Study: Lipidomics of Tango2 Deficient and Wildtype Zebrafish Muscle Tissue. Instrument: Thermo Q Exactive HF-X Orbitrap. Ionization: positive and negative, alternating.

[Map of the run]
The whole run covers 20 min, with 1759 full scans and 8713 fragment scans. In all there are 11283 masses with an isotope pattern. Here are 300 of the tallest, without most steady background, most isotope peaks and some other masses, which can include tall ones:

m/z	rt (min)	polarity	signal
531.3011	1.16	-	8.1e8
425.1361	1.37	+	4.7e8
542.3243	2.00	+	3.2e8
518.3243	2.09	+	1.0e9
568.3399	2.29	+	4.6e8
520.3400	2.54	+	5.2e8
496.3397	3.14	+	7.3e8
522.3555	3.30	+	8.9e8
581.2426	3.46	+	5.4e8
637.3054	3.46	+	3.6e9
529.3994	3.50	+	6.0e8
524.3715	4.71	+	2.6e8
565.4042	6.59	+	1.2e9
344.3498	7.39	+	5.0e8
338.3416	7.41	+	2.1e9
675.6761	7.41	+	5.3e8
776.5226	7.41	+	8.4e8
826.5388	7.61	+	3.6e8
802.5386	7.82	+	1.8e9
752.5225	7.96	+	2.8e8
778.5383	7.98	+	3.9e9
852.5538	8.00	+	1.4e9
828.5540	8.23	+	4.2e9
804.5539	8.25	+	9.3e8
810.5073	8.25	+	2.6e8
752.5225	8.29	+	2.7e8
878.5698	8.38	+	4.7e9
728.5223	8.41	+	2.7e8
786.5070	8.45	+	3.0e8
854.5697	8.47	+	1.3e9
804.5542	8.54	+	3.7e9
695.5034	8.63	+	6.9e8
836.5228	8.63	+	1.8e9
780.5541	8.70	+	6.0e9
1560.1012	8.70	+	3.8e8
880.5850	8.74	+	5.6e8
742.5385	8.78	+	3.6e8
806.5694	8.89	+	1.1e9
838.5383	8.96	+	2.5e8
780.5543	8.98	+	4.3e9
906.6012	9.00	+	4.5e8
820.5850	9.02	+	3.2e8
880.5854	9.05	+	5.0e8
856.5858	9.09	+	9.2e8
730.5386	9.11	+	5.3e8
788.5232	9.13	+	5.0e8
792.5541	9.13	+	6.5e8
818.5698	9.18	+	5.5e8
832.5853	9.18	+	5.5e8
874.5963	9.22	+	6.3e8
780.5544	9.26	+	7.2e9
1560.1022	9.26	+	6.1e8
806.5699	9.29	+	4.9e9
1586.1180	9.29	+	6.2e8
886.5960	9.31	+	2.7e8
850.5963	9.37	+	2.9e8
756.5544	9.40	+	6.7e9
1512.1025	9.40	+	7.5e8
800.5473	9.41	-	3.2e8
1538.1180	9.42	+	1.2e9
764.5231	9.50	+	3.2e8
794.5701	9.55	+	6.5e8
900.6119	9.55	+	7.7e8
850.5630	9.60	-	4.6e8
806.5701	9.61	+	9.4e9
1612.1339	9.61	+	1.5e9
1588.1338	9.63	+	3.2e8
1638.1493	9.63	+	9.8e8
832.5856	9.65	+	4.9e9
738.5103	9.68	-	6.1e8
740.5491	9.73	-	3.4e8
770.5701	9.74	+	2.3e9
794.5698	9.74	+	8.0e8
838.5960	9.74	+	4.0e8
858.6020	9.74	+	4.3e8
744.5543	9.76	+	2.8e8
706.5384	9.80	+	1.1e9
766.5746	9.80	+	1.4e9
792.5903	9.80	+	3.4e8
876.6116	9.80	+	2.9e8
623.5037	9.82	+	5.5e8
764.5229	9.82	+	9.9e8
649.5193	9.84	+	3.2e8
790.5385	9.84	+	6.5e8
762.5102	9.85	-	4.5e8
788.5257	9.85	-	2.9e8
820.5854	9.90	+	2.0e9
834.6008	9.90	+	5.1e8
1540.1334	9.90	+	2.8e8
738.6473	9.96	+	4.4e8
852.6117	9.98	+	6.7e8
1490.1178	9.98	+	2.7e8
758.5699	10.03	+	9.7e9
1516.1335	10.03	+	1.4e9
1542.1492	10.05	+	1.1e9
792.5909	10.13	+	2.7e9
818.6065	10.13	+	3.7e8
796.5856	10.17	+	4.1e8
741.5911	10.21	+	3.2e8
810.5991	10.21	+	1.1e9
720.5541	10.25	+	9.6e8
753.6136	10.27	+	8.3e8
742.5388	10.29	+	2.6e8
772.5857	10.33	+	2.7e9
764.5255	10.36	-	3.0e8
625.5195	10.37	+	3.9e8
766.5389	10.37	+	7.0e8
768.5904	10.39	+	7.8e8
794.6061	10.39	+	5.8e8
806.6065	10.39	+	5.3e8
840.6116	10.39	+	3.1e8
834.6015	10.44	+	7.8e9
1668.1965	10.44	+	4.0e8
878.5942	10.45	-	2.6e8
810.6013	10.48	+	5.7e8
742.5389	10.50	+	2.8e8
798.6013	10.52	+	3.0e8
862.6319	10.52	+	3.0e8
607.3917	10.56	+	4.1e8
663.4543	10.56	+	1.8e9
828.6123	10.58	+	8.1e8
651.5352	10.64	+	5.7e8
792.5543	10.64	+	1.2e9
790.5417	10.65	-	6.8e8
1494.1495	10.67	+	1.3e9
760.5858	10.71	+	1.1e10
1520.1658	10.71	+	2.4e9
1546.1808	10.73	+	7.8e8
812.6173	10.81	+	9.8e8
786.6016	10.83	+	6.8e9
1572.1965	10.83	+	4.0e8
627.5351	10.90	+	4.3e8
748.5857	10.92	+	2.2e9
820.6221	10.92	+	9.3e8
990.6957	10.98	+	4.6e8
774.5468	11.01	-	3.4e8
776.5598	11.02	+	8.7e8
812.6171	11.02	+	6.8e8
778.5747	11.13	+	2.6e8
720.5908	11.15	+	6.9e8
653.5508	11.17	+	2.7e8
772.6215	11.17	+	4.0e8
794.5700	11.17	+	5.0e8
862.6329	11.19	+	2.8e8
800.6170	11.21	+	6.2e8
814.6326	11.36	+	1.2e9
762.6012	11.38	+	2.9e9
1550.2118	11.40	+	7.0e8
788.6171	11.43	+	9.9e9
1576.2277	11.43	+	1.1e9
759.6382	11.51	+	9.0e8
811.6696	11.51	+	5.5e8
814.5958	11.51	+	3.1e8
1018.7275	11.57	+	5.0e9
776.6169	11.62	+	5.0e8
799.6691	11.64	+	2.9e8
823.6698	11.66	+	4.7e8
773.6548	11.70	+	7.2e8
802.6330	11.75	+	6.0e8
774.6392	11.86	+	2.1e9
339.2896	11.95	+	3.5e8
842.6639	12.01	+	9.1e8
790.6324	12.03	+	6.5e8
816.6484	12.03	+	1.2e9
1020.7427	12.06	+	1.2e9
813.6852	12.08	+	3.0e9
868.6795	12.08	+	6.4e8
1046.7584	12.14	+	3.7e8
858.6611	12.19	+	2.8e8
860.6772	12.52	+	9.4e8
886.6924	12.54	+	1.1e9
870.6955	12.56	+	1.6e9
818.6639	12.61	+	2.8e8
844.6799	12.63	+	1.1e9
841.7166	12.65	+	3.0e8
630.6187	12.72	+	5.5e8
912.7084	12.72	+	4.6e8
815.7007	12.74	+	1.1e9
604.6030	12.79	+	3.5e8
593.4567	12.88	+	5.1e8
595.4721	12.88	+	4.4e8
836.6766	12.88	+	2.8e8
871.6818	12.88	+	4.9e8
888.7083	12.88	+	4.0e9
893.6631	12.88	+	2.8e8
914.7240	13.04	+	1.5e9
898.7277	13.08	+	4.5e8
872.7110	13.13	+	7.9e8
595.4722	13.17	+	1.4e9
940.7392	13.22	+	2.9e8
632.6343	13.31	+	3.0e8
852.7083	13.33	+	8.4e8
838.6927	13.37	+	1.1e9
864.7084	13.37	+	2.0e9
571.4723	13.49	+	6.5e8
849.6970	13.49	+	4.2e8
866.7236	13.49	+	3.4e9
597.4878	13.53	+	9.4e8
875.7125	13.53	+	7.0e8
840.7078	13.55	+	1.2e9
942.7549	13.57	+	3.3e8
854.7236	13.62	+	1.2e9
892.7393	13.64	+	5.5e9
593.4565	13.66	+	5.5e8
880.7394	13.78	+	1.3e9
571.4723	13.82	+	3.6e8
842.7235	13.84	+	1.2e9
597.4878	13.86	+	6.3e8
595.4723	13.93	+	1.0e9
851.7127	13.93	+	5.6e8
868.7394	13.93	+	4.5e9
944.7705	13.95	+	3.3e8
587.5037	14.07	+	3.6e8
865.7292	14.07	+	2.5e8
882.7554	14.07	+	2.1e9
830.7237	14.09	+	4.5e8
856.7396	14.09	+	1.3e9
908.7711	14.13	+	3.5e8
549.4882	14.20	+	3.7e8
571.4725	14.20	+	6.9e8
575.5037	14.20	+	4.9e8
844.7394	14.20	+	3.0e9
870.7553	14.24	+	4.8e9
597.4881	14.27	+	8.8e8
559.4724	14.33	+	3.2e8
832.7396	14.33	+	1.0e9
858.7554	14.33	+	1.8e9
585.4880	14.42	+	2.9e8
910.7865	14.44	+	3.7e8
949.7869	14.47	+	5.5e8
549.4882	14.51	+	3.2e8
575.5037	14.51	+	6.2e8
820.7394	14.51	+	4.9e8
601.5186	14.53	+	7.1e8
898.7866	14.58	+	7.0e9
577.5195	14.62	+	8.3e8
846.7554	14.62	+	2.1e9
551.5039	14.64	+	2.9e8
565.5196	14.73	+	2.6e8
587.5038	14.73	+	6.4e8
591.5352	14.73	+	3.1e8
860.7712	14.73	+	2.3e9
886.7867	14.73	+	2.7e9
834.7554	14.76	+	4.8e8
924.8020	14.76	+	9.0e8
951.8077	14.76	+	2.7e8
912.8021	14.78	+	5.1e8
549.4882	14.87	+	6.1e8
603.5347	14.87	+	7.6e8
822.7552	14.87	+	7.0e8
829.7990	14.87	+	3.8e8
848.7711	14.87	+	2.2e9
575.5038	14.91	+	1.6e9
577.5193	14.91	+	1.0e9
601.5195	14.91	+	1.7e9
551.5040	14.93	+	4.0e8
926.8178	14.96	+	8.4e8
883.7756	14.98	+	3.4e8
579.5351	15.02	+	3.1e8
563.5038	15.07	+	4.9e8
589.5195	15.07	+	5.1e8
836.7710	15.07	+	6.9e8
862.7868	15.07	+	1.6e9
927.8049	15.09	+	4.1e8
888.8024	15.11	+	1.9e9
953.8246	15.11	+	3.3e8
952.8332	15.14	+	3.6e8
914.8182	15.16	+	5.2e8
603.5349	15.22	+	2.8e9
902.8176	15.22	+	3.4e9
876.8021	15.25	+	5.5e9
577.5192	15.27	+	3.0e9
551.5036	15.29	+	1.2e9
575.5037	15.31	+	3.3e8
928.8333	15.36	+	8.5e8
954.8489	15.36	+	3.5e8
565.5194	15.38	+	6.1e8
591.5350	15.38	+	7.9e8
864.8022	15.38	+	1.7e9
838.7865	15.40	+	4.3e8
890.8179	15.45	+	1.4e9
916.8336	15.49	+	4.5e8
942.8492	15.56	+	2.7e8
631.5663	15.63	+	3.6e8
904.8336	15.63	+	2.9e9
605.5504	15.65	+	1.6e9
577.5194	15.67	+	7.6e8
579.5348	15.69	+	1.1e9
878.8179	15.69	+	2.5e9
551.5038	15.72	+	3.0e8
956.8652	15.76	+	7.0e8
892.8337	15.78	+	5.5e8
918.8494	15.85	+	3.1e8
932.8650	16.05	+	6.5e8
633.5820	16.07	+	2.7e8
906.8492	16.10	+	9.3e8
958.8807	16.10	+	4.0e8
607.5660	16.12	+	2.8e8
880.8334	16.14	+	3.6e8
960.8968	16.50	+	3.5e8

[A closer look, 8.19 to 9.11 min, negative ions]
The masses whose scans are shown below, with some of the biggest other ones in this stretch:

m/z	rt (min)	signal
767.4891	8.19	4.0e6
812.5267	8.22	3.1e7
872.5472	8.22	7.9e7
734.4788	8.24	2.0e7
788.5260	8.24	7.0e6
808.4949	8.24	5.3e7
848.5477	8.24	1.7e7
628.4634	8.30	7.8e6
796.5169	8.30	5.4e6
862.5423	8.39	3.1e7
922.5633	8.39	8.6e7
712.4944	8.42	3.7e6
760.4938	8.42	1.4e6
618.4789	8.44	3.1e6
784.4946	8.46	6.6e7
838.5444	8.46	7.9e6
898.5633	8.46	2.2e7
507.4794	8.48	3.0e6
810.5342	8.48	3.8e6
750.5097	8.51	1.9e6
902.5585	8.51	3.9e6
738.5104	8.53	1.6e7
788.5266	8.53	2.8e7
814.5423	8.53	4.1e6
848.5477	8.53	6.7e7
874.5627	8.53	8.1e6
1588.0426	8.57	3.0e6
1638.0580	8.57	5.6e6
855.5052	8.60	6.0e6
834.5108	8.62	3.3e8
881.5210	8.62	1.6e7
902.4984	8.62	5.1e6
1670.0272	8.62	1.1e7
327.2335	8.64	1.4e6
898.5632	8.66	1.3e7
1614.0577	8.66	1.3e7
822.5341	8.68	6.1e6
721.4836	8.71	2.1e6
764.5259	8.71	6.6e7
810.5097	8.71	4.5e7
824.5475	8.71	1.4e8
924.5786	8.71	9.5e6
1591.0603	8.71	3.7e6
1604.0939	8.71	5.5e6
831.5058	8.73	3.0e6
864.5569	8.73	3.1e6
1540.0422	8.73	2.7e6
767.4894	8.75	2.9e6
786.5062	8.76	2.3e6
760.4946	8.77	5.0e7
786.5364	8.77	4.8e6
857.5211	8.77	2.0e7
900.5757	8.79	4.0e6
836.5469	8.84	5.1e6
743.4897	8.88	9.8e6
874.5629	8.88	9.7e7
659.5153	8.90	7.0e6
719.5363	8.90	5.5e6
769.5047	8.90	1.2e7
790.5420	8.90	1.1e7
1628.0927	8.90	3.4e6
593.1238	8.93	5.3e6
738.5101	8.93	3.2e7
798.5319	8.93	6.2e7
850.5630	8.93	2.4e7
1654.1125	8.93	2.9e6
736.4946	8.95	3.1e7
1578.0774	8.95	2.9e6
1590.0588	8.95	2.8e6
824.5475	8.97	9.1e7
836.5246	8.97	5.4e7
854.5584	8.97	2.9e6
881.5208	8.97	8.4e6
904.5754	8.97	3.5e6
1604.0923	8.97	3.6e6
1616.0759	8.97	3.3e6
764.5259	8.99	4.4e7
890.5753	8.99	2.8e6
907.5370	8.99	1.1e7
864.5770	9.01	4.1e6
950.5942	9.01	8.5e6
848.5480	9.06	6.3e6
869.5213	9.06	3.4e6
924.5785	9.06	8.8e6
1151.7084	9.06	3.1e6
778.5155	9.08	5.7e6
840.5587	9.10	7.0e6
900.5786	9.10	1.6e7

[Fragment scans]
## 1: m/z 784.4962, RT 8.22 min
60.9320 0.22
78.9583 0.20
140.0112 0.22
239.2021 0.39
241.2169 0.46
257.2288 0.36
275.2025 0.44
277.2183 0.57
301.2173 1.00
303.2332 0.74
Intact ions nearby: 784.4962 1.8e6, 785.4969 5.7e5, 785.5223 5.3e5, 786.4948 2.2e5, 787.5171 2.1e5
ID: [M-H]- of PE 20:4_20:5, C45H72NO8P (rule-based lipid annotation).
Annotated peaks: 303.2332: C20H31O2- | 277.2183: C18H29O2- | 275.2025: C18H27O2- | 257.2288: C19H29- | 239.2021: C15H27O2- | 140.0112: C6H4O4-•

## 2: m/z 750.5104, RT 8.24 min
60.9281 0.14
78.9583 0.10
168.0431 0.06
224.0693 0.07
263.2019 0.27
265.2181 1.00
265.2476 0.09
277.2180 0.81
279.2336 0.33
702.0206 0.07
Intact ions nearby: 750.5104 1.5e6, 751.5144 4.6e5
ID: Ion C42H73NO8P-, likely [M-H]- of C42H74NO8P; structure open. (p = 0.88). Likely class: Glycerophospholipids. This scan alone may not settle the call.
Annotated peaks: 279.2336: C18H31O2- | 277.2180: C18H29O2- | 265.2181: C17H29O2- | 263.2019: C17H27O2- | 224.0693: C7H15NO5P- | 168.0431: C4H11NO4P-

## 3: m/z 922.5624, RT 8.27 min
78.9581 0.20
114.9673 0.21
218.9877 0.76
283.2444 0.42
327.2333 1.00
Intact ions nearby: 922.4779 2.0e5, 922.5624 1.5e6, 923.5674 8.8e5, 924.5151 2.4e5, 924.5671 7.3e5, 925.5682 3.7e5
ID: The ion is C53H81NO10P-. (p = 0.94). Likely class: Glycerophospholipids. This scan alone may not settle the call.
Annotated peaks: 283.2444: C21H31-

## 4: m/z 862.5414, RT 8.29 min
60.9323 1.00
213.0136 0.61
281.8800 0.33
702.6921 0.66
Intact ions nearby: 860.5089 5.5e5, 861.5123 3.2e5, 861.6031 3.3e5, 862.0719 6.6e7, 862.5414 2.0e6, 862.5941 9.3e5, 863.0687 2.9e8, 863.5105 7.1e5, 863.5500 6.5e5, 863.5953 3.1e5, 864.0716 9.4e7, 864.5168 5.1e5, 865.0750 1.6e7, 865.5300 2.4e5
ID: The ion is C51H77NO8P-. This ion alone may not settle the call. Much of the strong signal is not assigned to this ion. The spectrum may be mixed.

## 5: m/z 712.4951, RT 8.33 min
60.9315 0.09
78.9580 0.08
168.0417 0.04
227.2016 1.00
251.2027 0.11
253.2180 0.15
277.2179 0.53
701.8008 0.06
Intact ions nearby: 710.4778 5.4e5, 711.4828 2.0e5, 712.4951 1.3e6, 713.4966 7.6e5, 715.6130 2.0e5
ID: Ion C39H71NO8P-, likely [M-H]- of C39H72NO8P; structure open. (p = 0.97). Likely class: Glycerophospholipids.
Annotated peaks: 277.2179: C18H29O2- | 253.2180: C16H29O2- | 251.2027: C16H27O2- | 227.2016: C14H27O2-
Candidates for C39H72NO8P [M-H]-, with the chance of each: CCC=CCC=CCC=CCCCCCCCC(=O)OC(COC(=O)CCCCCCCCCCCCC)COP(=O)(O)OCCN(C)C, p=25% | CCC=CCC=CCC=CCCCCCCCC(=O)OCC(COP(=O)(O)OCCN(C)C)OC(=O)CCCCCCCCCCCCC, p=15% | something else, p=60%

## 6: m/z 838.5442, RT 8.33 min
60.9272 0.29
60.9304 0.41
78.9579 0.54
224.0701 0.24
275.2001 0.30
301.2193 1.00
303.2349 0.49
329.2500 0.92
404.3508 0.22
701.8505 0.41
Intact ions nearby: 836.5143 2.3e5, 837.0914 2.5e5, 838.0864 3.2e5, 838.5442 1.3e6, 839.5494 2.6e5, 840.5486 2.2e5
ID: Ion C49H77NO8P-, likely [M-H]- of C49H78NO8P; structure open. (p = 0.88). Likely class: Glycerophospholipids. This scan alone may not settle the call.
Annotated peaks: 329.2500: C22H33O2- | 303.2349: C20H31O2- | 301.2193: C20H29O2- | 224.0701: C7H15NO5P-
Candidates for C49H78NO8P [M-H]-, with the chance of each: CCC=CCC=CCC=CCC=CCC=CCC=CCCC(=O)OC(COC(=O)CCCCCCC=CCC=CCC=CCC=CCC)COP(=O)(O)OCCN(C)C, p=18% | CCC=CCC=CCC=CCC=CCC=CCC=CCCC(=O)OCC(COP(=O)(O)OCCN(C)C)OC(=O)CCCCCCC=CCC=CCC=CCC=CCC, p=16% | something else, p=66%

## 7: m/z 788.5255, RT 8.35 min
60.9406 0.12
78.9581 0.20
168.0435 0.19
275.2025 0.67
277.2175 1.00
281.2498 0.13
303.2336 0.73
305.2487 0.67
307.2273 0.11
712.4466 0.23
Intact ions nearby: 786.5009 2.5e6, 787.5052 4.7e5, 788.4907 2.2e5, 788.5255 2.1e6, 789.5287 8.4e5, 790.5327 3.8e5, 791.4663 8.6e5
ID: Ion formula probably C45H75NO8P-. This ion alone may not settle the call. (p = 0.76).
Annotated peaks: 305.2487: C20H33O2- | 303.2336: C20H31O2- | 281.2498: C18H33O2- | 277.2175: C18H29O2- | 275.2025: C18H27O2- | 168.0435: C4H11NO4P-

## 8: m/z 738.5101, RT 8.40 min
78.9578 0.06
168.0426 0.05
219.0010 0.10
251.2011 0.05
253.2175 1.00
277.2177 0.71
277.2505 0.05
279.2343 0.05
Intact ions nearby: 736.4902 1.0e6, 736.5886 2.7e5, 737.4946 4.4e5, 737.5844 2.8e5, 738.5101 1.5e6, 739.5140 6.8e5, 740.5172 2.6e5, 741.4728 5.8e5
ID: Ion C41H73NO8P-, likely [M-H]- of C41H74NO8P; structure open. (p = 0.98). Likely class: Glycerophospholipids.
Annotated peaks: 279.2343: C18H31O2- | 277.2177: C18H29O2- | 253.2175: C16H29O2-
Candidates for C41H74NO8P [M-H]-, with the chance of each: CCC=CCC=CCC=CCCCCCCCC(=O)OC(COC(=O)CCCCCCCC=CCCCCCC)COP(=O)(O)OCCN(C)C, p=23% | CCC=CCC=CCC=CCCCCCCCC(=O)OCC(COP(=O)(O)OCCN(C)C)OC(=O)CCCCCCCC=CCCCCCC, p=16% | something else, p=61%

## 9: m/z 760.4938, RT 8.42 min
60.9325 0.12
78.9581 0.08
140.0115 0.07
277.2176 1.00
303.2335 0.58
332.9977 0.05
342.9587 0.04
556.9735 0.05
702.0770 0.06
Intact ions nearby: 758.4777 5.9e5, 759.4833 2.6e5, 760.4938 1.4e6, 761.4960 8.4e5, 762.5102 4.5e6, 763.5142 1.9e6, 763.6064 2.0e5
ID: Fragments are those of a phosphatidylethanolamine. Mass fits PE 18:3_20:4, C43H72NO8P, as [M-H]-.
Annotated peaks: 303.2335: C20H31O2- | 277.2176: C18H29O2- | 140.0115: C2H7NO4P-

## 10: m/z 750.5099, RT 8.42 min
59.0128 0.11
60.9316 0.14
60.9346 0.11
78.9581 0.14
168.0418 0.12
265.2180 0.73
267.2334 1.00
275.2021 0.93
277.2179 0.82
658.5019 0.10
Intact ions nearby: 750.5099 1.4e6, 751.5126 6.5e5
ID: Ion C42H73NO8P-, likely [M-H]- of C42H74NO8P; structure open. (p = 0.96). Likely class: Glycerophospholipids.
Annotated peaks: 658.5019: C40H69NO4P- (loss of C2H4O4) | 277.2179: C18H29O2- | 275.2021: C18H27O2- | 267.2334: C17H31O2- | 265.2180: C17H29O2-

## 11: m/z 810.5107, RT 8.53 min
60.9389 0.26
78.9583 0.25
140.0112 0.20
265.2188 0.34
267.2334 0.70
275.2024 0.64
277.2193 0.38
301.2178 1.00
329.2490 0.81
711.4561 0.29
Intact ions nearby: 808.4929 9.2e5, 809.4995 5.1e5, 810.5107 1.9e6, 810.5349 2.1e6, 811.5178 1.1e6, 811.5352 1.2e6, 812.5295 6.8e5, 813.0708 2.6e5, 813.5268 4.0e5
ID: Ion C47H73NO8P-, likely [M-H]- of C47H74NO8P; structure open. (p = 0.92) Likely class: Glycerophospholipids. This scan alone may not settle the call. The spectrum may be mixed.
Annotated peaks: 711.4561: C46H64O4P- | 329.2490: C22H33O2- | 301.2178: C20H29O2- | 277.2193: C18H29O2- | 275.2024: C18H27O2- | 267.2334: C17H31O2- | 265.2188: C17H29O2- | 140.0112: C6H4O4-•

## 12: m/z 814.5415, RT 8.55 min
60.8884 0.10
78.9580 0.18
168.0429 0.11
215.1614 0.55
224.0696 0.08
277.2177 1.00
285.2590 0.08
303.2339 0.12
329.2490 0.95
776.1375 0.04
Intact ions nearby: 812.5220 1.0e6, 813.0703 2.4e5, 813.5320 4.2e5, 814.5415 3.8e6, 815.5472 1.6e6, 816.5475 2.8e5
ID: Ion formula probably C47H77NO8P-. This ion alone may not settle the call. (p = 0.82).
Annotated peaks: 329.2490: C22H33O2- | 303.2339: C20H31O2- | 285.2590: C21H33- | 277.2177: C18H29O2- | 224.0696: C7H15NO5P- | 168.0429: C4H11NO4P-

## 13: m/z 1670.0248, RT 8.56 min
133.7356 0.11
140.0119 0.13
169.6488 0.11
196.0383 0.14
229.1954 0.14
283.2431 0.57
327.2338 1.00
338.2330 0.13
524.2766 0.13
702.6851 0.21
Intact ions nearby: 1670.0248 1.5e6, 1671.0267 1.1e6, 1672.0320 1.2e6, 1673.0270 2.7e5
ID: Probably PE 44:12, C49H74NO8P, as [2M-H]-. This ion alone may not settle the call. (p = 0.73).
Annotated peaks: 283.2431: C21H31- | 196.0383: C5H11NO5P- | 140.0119: C2H7NO4P-

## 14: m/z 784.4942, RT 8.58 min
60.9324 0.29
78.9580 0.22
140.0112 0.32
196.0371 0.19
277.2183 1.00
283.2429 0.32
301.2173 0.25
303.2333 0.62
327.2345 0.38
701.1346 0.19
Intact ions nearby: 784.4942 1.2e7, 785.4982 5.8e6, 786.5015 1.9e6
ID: Level 3: PE 40:9 | C45H72NO8P | [M-H]-.
Annotated peaks: 327.2345: C22H31O2- | 303.2333: C20H31O2- | 277.2183: C18H29O2- | 140.0112: C6H4O4-•

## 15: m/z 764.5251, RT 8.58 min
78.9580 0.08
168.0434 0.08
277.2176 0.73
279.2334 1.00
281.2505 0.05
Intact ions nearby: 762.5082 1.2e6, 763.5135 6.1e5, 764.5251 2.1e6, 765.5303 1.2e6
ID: Ion C43H75NO8P-, likely [M-H]- of C43H76NO8P; structure open. (p = 0.95). Likely class: Glycerophospholipids.
Annotated peaks: 281.2505: C18H33O2- | 279.2334: C18H31O2- | 277.2176: C18H29O2- | 168.0434: C4H11NO4P-

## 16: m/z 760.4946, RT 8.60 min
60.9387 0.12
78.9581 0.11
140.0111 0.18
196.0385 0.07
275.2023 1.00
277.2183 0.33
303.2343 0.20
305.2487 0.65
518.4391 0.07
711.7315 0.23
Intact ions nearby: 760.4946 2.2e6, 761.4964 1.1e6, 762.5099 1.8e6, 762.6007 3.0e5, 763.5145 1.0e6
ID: phosphatidylethanolamine; PE 18:4_20:3; C43H72NO8P; [M-H]-. Double-bond positions are not determined.
Annotated peaks: 518.4391: C36H56NO- | 305.2487: C20H33O2- | 303.2343: C20H31O2- | 277.2183: C18H29O2- | 275.2023: C18H27O2- | 196.0385: C5H11NO5P- | 140.0111: C6H4O4-•

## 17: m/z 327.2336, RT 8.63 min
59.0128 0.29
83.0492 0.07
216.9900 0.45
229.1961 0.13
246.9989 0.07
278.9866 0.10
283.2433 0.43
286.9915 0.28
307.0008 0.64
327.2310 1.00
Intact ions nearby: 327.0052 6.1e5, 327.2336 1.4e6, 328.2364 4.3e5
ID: Elutes with scan 13, whose fragments include this mass, so it may be a piece formed before the scan. From this scan alone: The ion is C22H31O2-. May be an in-source fragment.

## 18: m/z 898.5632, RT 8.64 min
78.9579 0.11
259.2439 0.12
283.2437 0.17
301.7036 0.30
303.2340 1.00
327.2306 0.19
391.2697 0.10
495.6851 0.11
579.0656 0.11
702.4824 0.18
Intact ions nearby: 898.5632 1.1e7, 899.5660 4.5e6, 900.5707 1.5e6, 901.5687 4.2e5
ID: Probably PC 42:10, C50H80NO8P, as [M+HCOO]-. (p = 0.71).
Annotated peaks: 327.2306: C15H36O5P- | 303.2340: C20H31O2- | 283.2437: C21H31- | 259.2439: C19H31-

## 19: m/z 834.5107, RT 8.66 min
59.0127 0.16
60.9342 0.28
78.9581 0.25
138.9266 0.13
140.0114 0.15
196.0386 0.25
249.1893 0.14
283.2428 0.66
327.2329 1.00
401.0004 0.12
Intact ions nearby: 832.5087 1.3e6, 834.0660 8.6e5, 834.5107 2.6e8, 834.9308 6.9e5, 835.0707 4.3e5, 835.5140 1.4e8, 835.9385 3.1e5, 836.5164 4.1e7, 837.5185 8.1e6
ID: Appears at about the same time as scan 13, and the two masses fit one molecule, C49H74NO8P, as [2M-H]- there and [M-H]- here. phosphatidylethanolamine; PE 22:6_22:6; C49H74NO8P; [M-H]-.
Annotated peaks: 327.2329: C15H36O5P- | 196.0386: C5H11NO5P- | 140.0114: C6H4O4-•

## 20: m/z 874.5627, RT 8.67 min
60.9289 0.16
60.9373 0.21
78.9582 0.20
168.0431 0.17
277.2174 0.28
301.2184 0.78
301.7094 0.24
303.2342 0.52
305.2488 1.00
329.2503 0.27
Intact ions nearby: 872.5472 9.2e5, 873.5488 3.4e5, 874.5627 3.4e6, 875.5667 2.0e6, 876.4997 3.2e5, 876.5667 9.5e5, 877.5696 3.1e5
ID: Ion formula probably C49H81NO10P-. (p = 0.84). Likely class: Glycerophospholipids. This scan alone may not settle the call.
Annotated peaks: 329.2503: C22H33O2- | 305.2488: C20H33O2- | 303.2342: C20H31O2- | 301.2184: C20H29O2- | 277.2174: C18H29O2- | 168.0431: C4H11NO4P-

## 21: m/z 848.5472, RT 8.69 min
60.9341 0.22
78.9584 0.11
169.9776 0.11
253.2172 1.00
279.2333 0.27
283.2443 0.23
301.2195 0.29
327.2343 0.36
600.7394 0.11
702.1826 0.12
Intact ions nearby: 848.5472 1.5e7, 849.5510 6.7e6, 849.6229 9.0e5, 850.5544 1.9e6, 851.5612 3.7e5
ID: The ion is C47H79NO10P-.

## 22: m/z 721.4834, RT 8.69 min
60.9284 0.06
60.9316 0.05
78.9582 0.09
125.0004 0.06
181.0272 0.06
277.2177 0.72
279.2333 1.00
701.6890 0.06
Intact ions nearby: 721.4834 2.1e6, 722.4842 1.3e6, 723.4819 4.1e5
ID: Ion C41H70O8P-, likely [M-H]- of C41H71O8P; structure open. (p = 0.91). Likely class: Glycerophospholipids.
Annotated peaks: 279.2333: C18H31O2- | 277.2177: C18H29O2- | 181.0272: C5H10O5P-

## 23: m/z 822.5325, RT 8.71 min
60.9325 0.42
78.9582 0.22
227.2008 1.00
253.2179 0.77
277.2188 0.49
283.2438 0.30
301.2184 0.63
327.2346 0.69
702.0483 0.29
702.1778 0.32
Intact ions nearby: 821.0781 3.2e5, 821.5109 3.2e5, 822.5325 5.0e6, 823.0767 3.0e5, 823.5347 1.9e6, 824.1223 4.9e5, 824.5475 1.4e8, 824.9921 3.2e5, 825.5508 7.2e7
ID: Ion formula probably C45H77NO10P-. This ion alone may not settle the call. (p = 0.55).
Annotated peaks: 327.2346: C22H31O2- | 301.2184: C20H29O2- | 283.2438: C21H31- | 277.2188: C18H29O2- | 253.2179: C16H29O2-

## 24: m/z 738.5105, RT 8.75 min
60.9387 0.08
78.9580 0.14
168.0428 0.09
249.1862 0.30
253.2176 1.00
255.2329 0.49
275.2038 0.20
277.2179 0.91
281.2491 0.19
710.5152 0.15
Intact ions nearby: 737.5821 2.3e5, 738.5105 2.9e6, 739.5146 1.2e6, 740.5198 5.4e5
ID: Ion formula probably C41H73NO8P-.
Annotated peaks: 710.5152: C40H73NO7P- (loss of CO) | 281.2491: C18H33O2- | 277.2179: C18H29O2- | 275.2038: C18H27O2- | 255.2329: C16H31O2- | 253.2176: C16H29O2- | 249.1862: C16H25O2-

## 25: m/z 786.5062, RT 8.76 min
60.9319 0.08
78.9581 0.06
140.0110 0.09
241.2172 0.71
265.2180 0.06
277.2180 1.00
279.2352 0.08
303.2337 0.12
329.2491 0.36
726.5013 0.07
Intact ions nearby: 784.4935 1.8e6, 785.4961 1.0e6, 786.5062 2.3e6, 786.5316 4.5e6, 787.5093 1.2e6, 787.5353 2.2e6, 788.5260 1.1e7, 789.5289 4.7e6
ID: Tentatively CCC=CCC=CCC=CCC=CCCCCCCC(=O)OC(COC(=O)CCCCCCCC=CCCCCCC)COP(=O)(O)OCCN(C)C or a related isomer (C43H76NO8P, [M+Na-2H]-). (p = 0.52) Likely class: Glycerophospholipids. This ion alone may not settle the call. The spectrum may be mixed.
Annotated peaks: 329.2491: C22H33O2- | 303.2337: C20H31O2- | 279.2352: C18H31O2- | 277.2180: C18H29O2- | 265.2180: C17H29O2-

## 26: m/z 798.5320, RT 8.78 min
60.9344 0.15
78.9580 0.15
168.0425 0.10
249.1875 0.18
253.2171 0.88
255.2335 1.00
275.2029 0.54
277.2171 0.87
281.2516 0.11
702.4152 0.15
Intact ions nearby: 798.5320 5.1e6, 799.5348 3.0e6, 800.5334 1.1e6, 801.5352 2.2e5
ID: Ion C43H77NO10P-, likely [M+HCOO]- of C42H76NO8P; structure open.

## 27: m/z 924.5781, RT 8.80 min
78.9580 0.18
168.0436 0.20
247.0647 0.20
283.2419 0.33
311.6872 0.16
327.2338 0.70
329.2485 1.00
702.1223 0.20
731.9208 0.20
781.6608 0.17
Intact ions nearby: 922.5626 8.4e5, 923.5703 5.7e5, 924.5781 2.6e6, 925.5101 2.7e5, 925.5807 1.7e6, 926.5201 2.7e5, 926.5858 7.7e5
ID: Ion formula probably C53H83NO10P-. This scan alone may not settle the call.

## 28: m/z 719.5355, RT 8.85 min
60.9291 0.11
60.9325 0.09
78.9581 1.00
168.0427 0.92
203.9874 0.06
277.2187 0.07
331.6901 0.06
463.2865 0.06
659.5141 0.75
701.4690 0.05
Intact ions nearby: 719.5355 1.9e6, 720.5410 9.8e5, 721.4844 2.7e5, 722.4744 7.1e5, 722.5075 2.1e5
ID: Level 3: SM 32:1;O2 | C37H75N2O6P | [M+HCOO]-.
Annotated peaks: 659.5141: C36H72N2O6P- (loss of C2H4O2) | 463.2865: C23H44O7P- | 277.2187: C18H29O2- | 168.0427: C8H8O4-•

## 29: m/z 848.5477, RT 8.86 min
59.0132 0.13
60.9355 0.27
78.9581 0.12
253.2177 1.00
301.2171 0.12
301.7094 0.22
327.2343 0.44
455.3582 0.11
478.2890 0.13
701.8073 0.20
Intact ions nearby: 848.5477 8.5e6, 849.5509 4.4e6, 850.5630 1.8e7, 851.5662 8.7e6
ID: A weak lead: PC 38:7, C46H78NO8P, [M+HCOO]-. (p = 0.51).
Annotated peaks: 478.2890: C27H43O5P-• | 455.3582: C33H45N-• | 327.2343: C22H31O2- | 253.2177: C16H29O2- | 59.0132: C2H3O2-

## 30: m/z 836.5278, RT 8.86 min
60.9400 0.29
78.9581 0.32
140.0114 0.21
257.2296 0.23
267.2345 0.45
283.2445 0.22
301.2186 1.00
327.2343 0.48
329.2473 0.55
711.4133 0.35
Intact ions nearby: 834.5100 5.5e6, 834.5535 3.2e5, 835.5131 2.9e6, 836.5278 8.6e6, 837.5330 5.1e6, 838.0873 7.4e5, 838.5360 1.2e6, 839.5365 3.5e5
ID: Ion C49H75NO8P-, likely [M-H]- of C49H76NO8P; structure open. (p = 0.78). Likely class: Glycerophospholipids. This scan alone may not settle the call.
Annotated peaks: 327.2343: C22H31O2- | 301.2186: C20H29O2- | 283.2445: C21H31- | 267.2345: C17H31O2- | 257.2296: C19H29- | 140.0114: C6H4O4-•

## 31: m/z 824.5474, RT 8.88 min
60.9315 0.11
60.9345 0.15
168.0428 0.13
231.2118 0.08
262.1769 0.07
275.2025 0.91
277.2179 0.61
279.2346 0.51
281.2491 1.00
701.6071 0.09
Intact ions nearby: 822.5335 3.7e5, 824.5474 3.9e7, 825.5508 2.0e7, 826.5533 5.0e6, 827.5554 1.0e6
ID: Ion C45H79NO10P-, likely [M+HCOO]- of C44H78NO8P; structure open. (p = 0.74).
Annotated peaks: 281.2491: C18H33O2- | 279.2346: C18H31O2- | 277.2179: C18H29O2- | 275.2025: C18H27O2- | 168.0428: C8H8O4-•

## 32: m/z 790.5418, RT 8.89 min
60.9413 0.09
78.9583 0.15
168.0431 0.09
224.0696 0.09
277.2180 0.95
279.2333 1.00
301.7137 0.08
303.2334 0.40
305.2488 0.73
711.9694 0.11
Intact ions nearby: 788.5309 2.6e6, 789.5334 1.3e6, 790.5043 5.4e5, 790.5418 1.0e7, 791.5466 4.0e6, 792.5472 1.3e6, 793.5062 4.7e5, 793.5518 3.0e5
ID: Ion C45H77NO8P-, likely [M-H]- of C45H78NO8P; structure open. (p = 0.77). Likely class: Glycerophospholipids.
Annotated peaks: 305.2488: C20H33O2- | 303.2334: C20H31O2- | 279.2333: C18H31O2- | 277.2180: C18H29O2- | 224.0696: C7H15NO5P- | 168.0431: C4H11NO4P-
Candidates for C45H78NO8P [M-H]-, with the chance of each: PE-NMe2(18:3(9Z,12Z,15Z)/20:3(8Z,11Z,14Z)), CCC=CCC=CCC=CCCCCCCCC(=O)OCC(COP(=O)(O)OCCN(C)C)OC(=O)CCCCCCC=CCC=CCC=CCCCCC, p=29% | PE-NMe2(20:4(8Z,11Z,14Z,17Z)/18:2(9Z,12Z)), CCC=CCC=CCC=CCC=CCCCCCCC(=O)OCC(COP(=O)(O)OCCN(C)C)OC(=O)CCCCCCCC=CCC=CCCCCC, p=23% | something else, p=48%

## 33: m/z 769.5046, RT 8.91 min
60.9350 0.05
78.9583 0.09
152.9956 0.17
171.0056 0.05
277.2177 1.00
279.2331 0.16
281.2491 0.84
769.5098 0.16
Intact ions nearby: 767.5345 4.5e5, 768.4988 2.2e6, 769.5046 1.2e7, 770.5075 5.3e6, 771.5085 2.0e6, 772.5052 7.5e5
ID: The fragments point to phosphatidylglycerol (or its isomer BMP): PG 18:1_18:3, C42H75O10P, [M-H]-.
Annotated peaks: 769.5098: precursor | 281.2491: C18H33O2- | 279.2331: C18H31O2- | 277.2177: C18H29O2- | 152.9956: C3H6O5P-

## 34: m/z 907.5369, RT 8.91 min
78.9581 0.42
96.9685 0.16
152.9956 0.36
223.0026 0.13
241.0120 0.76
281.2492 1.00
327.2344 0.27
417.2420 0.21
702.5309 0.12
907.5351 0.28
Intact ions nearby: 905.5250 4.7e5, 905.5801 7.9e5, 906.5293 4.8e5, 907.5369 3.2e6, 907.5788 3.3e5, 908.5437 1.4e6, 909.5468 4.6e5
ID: The fragments point to phosphatidylinositol: PI 18:1_22:6, C49H81O13P, [M-H]-.
Annotated peaks: 907.5351: precursor | 417.2420: C21H38O6P- | 327.2344: C22H31O2- | 281.2492: C18H33O2- | 241.0120: C6H10O8P- | 223.0026: C6H8O7P- | 152.9956: C3H6O5P-

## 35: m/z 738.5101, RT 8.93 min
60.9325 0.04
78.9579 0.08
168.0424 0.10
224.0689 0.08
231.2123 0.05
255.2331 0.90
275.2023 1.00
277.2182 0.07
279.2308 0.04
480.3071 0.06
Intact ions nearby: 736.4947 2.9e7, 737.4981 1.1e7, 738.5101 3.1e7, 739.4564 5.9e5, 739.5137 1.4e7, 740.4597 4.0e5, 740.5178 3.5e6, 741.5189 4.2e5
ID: Ion C41H73NO8P-, likely [M-H]- of C41H74NO8P; structure open. (p = 0.97). Likely class: Glycerophospholipids.
Annotated peaks: 277.2182: C18H29O2- | 275.2023: C18H27O2- | 255.2331: C16H31O2- | 231.2123: C17H27-
Candidates for C41H74NO8P [M-H]-, with the chance of each: CCC=CCC=CCC=CCC=CCCCCC(=O)OC(COC(=O)CCCCCCCCCCCCCCC)COP(=O)(O)OCCN(C)C, p=20% | CCC=CCC=CCC=CCC=CCCCCC(=O)OCC(COP(=O)(O)OCCN(C)C)OC(=O)CCCCCCCCCCCCCCC, p=19% | something else, p=61%

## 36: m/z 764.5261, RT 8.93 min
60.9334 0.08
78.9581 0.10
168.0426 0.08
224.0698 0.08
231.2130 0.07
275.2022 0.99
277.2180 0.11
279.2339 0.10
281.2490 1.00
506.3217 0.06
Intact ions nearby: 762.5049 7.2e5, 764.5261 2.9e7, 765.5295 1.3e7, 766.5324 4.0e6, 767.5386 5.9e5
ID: Ion C43H75NO8P-, likely [M-H]- of C43H76NO8P; structure open. (p = 0.95). Likely class: Glycerophospholipids.
Annotated peaks: 281.2490: C18H33O2- | 279.2339: C18H31O2- | 277.2180: C18H29O2- | 275.2022: C18H27O2- | 231.2130: C17H27- | 224.0698: C7H15NO5P-
Candidates for C43H76NO8P [M-H]-, with the chance of each: CCC=CCC=CCC=CCC=CCCCCC(=O)OC(COC(=O)CCCCCCCCCC=CCCCCCC)COP(=O)(O)OCCN(C)C, p=23% | something else, p=77%

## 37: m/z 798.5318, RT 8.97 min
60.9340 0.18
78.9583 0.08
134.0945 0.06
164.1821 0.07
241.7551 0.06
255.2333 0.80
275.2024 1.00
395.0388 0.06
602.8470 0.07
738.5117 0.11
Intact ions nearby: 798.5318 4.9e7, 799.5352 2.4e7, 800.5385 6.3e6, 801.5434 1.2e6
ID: Fragments are those of a phosphatidylcholine. Mass fits PC 16:0_18:4, C42H76NO8P, as [M+HCOO]-.
Annotated peaks: 738.5117: C41H73NO8P- (loss of C2H4O2) | 275.2024: C18H27O2- | 255.2333: C16H31O2-

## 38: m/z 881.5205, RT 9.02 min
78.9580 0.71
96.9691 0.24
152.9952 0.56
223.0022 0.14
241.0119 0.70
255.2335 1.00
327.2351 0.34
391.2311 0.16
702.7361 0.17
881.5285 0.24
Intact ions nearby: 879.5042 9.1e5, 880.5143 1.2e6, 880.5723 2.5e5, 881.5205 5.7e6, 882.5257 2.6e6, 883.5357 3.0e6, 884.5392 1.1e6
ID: Fragments are those of a phosphatidylinositol. Mass fits PI 16:0_22:6, C47H79O13P, as [M-H]-.
Annotated peaks: 881.5285: precursor | 391.2311: C26H31O3- | 327.2351: C22H31O2- | 255.2335: C16H31O2- | 241.0119: C6H10O8P- | 223.0022: C6H8O7P- | 96.9691: H2O4P-

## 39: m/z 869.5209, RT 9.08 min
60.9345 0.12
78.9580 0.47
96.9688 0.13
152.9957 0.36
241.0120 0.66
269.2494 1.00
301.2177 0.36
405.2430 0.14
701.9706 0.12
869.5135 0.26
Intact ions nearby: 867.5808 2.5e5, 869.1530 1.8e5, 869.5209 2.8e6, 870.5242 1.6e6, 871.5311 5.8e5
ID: [M-H]- of PI 17:0_20:5, C46H79O13P (rule-based lipid annotation).
Annotated peaks: 869.5135: precursor | 405.2430: C20H38O6P- | 301.2177: C20H29O2- | 269.2494: C17H33O2- | 241.0120: C6H10O8P- | 152.9957: C3H6O5P-

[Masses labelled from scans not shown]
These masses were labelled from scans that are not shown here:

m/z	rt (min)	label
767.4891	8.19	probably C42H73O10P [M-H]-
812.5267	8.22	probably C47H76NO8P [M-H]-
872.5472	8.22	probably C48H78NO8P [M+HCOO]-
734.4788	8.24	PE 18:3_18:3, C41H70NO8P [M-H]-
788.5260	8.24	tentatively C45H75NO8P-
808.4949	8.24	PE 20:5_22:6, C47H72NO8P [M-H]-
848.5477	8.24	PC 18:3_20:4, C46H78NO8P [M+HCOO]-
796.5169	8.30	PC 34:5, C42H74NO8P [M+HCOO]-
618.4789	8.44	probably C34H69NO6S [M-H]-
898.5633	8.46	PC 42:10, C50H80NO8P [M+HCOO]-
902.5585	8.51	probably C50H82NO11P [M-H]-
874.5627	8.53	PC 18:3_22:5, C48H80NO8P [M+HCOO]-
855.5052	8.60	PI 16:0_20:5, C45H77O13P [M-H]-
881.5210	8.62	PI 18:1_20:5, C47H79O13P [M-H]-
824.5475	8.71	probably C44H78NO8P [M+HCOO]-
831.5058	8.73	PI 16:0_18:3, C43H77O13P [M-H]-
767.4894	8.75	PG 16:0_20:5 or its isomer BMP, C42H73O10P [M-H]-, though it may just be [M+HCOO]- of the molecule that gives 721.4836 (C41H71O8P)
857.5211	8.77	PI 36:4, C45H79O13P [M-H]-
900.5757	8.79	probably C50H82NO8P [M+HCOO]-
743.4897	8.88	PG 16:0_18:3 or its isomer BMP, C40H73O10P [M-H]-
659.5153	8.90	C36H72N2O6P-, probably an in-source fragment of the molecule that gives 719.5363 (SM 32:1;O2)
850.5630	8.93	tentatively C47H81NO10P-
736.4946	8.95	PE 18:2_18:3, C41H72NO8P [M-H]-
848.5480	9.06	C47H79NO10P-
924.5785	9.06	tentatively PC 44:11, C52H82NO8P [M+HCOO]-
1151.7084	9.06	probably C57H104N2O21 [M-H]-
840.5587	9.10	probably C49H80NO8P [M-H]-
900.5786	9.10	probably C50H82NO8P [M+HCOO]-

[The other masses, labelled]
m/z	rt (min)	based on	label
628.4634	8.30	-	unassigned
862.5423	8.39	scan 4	probably C51H77NO8P- (the spectrum may be mixed)
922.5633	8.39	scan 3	probably C53H81NO10P-
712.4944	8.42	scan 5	probably C39H72NO8P [M-H]-
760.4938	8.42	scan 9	PE 18:3_20:4, C43H72NO8P [M-H]-
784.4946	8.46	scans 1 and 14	PE 20:4_20:5, C45H72NO8P [M-H]-
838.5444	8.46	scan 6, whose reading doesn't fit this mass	unassigned
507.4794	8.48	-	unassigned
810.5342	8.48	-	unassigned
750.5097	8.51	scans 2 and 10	probably C42H74NO8P [M-H]-
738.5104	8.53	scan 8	probably C41H74NO8P [M-H]-
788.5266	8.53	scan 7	tentatively C45H75NO8P-
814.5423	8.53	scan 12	tentatively C47H77NO8P-
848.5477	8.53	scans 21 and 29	tentatively PC 38:7, C46H78NO8P [M+HCOO]-
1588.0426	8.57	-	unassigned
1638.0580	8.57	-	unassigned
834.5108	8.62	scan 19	PE 22:6_22:6, C49H74NO8P [M-H]-
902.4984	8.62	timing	probably [M-H+HCOONa]- of the molecule that gives 834.5108 (PE 22:6_22:6)
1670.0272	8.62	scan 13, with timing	probably [2M-H]- of the molecule that gives 834.5108 (PE 22:6_22:6)
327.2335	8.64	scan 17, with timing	C22H31O2-, probably an in-source fragment of the molecule that gives 834.5108 (PE 22:6_22:6)
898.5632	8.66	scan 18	likely PC 42:10, C50H80NO8P [M+HCOO]-
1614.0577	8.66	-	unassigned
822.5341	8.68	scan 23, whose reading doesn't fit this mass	unassigned
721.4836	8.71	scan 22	probably C41H71O8P [M-H]-
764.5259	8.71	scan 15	probably C43H76NO8P [M-H]-
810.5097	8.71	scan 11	probably C47H74NO8P [M-H]- (the spectrum may be mixed)
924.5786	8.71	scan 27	tentatively C53H83NO10P-
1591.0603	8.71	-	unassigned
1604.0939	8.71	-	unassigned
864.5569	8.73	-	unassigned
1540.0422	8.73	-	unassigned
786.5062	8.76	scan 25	tentatively CCC=CCC=CCC=CCC=CCCCCCCC(=O)OC(COC(=O)CCCCCCCC=CCCCCCC)COP(=O)(O)OCCN(C)C or an isomer, C43H76NO8P [M+Na-2H]- (the spectrum may be mixed)
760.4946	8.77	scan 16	PE 18:4_20:3, C43H72NO8P [M-H]-
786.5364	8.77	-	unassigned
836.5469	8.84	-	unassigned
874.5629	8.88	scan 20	tentatively C49H81NO10P-
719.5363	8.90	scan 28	SM 32:1;O2, C37H75N2O6P [M+HCOO]-
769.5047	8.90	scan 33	PG 18:1_18:3 or its isomer BMP, C42H75O10P [M-H]-
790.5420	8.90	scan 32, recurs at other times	probably C45H78NO8P [M-H]- (perhaps background, or a peak's tail)
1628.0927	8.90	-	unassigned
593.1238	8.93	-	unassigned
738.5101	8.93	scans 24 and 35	probably C41H74NO8P [M-H]-
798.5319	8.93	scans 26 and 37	PC 16:0_18:4, C42H76NO8P [M+HCOO]-
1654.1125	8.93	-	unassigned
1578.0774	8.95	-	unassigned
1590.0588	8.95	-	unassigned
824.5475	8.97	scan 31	probably C44H78NO8P [M+HCOO]-
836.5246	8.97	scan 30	probably C49H76NO8P [M-H]-
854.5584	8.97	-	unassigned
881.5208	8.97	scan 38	PI 16:0_22:6, C47H79O13P [M-H]-
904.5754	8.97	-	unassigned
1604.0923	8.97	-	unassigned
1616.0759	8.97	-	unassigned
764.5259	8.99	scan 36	probably C43H76NO8P [M-H]-
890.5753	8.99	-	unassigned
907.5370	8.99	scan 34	PI 18:1_22:6, C49H81O13P [M-H]-
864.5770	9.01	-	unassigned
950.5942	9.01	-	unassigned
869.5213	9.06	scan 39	PI 17:0_20:5, C46H79O13P [M-H]-
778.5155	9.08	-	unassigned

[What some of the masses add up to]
- At 8.62 min, 4 masses probably come from one molecule, PE 22:6_22:6 (C49H74NO8P): 834.5108 [M-H]-, 902.4984 [M-H+HCOONa]-, 1670.0272 [2M-H]- and 327.2335 fragment.
- At 8.90 min, 2 masses probably come from one molecule, SM 32:1;O2 (C37H75N2O6P): 719.5363 [M+HCOO]- and 659.5153 fragment.